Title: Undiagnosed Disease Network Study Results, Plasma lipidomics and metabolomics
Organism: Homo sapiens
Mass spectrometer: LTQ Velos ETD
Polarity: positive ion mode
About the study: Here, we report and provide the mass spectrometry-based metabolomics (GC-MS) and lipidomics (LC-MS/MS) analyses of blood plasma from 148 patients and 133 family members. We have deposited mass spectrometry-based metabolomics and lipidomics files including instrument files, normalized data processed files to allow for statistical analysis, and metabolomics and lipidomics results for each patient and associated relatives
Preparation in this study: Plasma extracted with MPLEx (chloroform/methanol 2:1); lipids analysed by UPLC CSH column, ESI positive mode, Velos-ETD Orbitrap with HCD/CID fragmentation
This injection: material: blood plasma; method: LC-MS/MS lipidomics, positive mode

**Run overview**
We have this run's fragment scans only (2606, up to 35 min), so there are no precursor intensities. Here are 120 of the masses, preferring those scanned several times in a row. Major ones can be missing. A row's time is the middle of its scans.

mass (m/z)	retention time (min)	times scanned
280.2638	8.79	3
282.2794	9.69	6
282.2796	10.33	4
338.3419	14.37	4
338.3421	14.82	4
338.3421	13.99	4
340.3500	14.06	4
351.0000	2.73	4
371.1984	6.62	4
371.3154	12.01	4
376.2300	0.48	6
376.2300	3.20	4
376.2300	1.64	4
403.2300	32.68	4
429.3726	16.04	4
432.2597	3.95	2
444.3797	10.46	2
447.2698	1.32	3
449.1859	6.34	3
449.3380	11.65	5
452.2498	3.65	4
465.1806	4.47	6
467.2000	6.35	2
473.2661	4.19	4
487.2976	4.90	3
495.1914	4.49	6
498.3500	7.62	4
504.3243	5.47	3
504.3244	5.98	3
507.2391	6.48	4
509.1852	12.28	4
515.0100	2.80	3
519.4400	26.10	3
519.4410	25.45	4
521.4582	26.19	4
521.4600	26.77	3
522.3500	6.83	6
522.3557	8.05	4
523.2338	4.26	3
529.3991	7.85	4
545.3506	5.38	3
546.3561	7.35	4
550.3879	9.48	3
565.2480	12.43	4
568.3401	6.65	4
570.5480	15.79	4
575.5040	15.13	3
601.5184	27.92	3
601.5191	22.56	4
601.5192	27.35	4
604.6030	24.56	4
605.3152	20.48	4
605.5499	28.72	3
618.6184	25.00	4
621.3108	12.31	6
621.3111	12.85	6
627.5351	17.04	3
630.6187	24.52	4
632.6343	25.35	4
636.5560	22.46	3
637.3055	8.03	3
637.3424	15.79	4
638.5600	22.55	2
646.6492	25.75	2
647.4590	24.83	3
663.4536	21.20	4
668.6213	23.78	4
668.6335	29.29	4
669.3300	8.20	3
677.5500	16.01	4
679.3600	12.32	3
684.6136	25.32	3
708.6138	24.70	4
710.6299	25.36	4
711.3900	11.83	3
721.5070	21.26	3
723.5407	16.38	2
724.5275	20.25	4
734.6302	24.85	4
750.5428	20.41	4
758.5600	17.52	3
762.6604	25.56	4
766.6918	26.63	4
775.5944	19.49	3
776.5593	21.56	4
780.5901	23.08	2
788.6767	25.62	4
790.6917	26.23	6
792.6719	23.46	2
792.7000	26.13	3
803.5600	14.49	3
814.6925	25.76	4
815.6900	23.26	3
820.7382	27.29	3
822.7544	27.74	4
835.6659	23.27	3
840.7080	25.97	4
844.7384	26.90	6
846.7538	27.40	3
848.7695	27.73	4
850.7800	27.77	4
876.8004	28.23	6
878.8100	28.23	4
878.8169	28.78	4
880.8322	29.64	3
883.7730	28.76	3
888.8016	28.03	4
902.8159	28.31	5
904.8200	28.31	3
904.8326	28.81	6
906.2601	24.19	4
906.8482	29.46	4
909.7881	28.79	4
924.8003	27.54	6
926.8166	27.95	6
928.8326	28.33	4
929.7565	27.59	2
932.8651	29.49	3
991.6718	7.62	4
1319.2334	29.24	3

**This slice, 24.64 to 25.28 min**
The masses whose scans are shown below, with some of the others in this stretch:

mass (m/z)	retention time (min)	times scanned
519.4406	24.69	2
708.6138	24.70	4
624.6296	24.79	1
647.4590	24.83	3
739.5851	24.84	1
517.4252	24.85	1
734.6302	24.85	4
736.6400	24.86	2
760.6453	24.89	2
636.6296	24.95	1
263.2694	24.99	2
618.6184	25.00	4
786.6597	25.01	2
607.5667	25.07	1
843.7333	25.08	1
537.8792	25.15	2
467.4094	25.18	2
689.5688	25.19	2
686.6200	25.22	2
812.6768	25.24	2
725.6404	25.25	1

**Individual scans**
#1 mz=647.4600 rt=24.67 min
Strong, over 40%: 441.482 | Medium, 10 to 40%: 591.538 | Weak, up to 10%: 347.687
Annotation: Best ion formula, uncertain: C42H64O3P+. This scan alone may not settle the call.

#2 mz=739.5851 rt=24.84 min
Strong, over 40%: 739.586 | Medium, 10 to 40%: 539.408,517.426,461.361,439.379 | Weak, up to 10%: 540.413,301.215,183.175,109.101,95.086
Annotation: Ion C45H80NaO6+, likely [M+Na]+ of C45H80O6; structure open.
Peak assignments: 95.086: C7H11+; 109.101: C8H13+; 183.175: C12H23O+; 301.215: C18H30NaO2+; 439.379: C27H51O4+; 517.426: C33H57O4+; 539.408: C33H56NaO4+; 739.586: precursor

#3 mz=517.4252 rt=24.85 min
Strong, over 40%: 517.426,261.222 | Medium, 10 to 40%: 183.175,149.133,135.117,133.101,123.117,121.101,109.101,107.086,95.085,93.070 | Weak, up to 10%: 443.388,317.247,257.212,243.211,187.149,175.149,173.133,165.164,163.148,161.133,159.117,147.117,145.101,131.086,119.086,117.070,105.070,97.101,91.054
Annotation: Ion formula C33H57O4+; adduct and structure open. Likely class: Glycerolipids.
Peak assignments: 91.054: C7H7+; 93.070: C7H9+; 95.085: C7H11+; 97.101: C7H13+; 105.070: C8H9+; 107.086: C8H11+; 109.101: C8H13+; 117.070: C9H9+; 119.086: C9H11+; 121.101: C9H13+; 123.117: C9H15+; 131.086: C10H11+; 133.101: C10H13+; 135.117: C10H15+; 145.101: C11H13+; 147.117: C11H15+; 149.133: C11H17+; 159.117: C12H15+; 161.133: C12H17+; 163.148: C12H19+; 165.164: C12H21+; 173.133: C13H17+; 175.149: C13H19+; 183.175: C12H23O+; 187.149: C14H19+; 243.211: C18H27+; 257.212: C15H29O3+; 261.222: C18H29O+; 317.247: C21H33O2+; 443.388: C30H51O2+ loss of C3H6O2; 517.426: precursor

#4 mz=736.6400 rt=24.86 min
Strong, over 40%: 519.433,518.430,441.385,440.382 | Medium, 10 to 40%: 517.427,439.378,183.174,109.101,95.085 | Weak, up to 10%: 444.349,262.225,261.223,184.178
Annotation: By mass alone: 109.101 C8H13+, 95.085 C7H11+.

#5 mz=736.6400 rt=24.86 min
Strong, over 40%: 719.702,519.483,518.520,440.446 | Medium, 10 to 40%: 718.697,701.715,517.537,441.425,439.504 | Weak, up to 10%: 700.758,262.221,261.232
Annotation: Best ion formula, uncertain: C45H84NO6+. What was isolated is the M+2 isotope of that ion.

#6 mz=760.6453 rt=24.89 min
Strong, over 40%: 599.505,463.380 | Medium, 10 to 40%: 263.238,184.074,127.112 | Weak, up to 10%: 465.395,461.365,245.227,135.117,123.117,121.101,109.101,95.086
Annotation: Level 3: TG 44:4 | C47H82O6 | [M+NH4]+. Sum composition; the individual chains are not resolved.
Peak assignments: 95.086: C7H11+; 109.101: C8H13+; 121.101: C9H13+; 123.117: C9H15+; 127.112: C8H15O+; 135.117: C10H15+; 245.227: C18H29+; 263.238: C18H31O+; 461.365: C29H49O4+; 463.380: C29H51O4+; 465.395: C29H53O4+; 599.505: C39H67O4+

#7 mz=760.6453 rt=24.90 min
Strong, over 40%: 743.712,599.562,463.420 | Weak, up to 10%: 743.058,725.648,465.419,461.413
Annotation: Ion formula C47H86NO6+; adduct and structure open. This scan alone may not settle the call. Some main peaks are unassigned, so the spectrum may be mixed.

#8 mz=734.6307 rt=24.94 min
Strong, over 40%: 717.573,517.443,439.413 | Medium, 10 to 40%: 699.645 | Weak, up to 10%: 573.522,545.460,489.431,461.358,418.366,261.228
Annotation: Elutes with scan 2, and together they fit one molecule, C45H80O6, as [M+Na]+ there and [M+NH4]+ here. The ion is then C45H84NO6+.

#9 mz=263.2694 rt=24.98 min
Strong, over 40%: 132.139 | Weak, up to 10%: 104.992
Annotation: Best ion formula, uncertain: C14H35N2O2+.
Peak assignments: 132.139: C7H18NO+

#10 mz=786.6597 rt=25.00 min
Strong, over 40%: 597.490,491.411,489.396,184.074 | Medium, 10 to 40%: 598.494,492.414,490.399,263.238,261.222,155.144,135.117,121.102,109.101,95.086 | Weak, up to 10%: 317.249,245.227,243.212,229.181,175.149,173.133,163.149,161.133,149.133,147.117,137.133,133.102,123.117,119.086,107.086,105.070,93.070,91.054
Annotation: triacylglycerol; TG 46:5; C49H84O6; [M+NH4]+.
Peak assignments: 91.054: C7H7+; 93.070: C7H9+; 95.086: C7H11+; 105.070: C8H9+; 107.086: C8H11+; 109.101: C8H13+; 119.086: C9H11+; 121.102: C9H13+; 123.117: C9H15+; 133.102: C10H13+; 135.117: C10H15+; 137.133: C10H17+; 147.117: C11H15+; 149.133: C11H17+; 155.144: C10H19O+; 161.133: C12H17+; 163.149: C12H19+; 173.133: C13H17+; 175.149: C13H19+; 229.181: C13H25O3+; 243.212: C18H27+; 245.227: C18H29+; 261.222: C18H29O+; 263.238: C18H31O+; 317.249: C21H33O2+; 489.396: C31H53O4+; 491.411: C31H55O4+; 597.490: C39H65O4+

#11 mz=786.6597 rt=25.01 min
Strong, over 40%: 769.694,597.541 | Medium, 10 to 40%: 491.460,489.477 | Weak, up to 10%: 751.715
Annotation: Ion formula C49H88NO6+; adduct and structure open. This scan alone may not settle the call. Some main peaks are unassigned, so the spectrum may be mixed.

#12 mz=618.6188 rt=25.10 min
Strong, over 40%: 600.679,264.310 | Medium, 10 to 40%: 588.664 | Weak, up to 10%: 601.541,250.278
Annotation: Ion formula C41H80NO2+; adduct and structure open. This scan alone may not settle the call. Some main peaks are unassigned, so the spectrum may be mixed.

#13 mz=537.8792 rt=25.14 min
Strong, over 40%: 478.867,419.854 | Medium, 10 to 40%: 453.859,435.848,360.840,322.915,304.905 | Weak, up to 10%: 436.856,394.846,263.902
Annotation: Reads as inorganic or metal-containing ion.

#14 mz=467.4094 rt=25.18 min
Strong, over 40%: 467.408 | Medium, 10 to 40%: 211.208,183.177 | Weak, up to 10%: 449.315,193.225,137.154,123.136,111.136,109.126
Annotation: Best ion formula, uncertain: C29H55O4+. Possibly formed in the source.

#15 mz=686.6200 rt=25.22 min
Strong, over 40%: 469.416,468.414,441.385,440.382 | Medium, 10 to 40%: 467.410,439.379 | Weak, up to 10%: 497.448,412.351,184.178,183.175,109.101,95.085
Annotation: Ion formula C41H82NO6+; adduct and structure open. What was isolated is the M+2 isotope of that ion.

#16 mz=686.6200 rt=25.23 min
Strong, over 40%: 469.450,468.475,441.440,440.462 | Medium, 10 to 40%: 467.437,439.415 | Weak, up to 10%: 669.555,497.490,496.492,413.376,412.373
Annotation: Best ion formula, uncertain: C41H82NO6+. What was isolated is the M+2 isotope of that ion.

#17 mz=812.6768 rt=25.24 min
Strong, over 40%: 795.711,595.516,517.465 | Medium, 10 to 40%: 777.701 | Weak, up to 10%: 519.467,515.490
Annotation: Best ion formula, uncertain: C51H90NO6+. Some main peaks are unassigned, so the spectrum may be mixed.

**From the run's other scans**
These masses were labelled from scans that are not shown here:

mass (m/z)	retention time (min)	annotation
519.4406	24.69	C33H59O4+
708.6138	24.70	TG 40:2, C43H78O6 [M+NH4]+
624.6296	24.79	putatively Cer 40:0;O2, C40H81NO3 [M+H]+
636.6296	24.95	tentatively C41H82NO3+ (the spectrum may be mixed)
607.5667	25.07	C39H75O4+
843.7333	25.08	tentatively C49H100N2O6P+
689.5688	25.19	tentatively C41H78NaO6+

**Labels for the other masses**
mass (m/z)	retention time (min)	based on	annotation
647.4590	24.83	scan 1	tentatively C42H64O3P+
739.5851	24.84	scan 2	probably C45H80O6 [M+Na]+
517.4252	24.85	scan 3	C33H57O4+
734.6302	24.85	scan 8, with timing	probably [M+NH4]+ of the molecule that gives 739.5851 (C45H80O6)
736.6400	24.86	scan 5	perhaps an isotope peak of C45H84NO6+
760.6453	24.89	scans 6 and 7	TG 44:4, C47H82O6 [M+NH4]+
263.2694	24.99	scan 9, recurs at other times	tentatively C14H35N2O2+ (perhaps background, or a peak's tail)
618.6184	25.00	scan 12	probably C41H80NO2+ (the spectrum may be mixed)
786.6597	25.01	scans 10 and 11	TG 46:5, C49H84O6 [M+NH4]+
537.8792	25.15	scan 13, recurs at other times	probably an inorganic or metal-containing ion (perhaps background, or a peak's tail)
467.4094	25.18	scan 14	tentatively C29H55O4+
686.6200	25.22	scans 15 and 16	perhaps an isotope peak of C41H82NO6+
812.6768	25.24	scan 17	tentatively C51H90NO6+ (the spectrum may be mixed)
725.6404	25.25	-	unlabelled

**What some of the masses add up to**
- At 24.84 min, 2 masses probably come from one molecule, C45H80O6: 739.5851 [M+Na]+ and 734.6302 [M+NH4]+.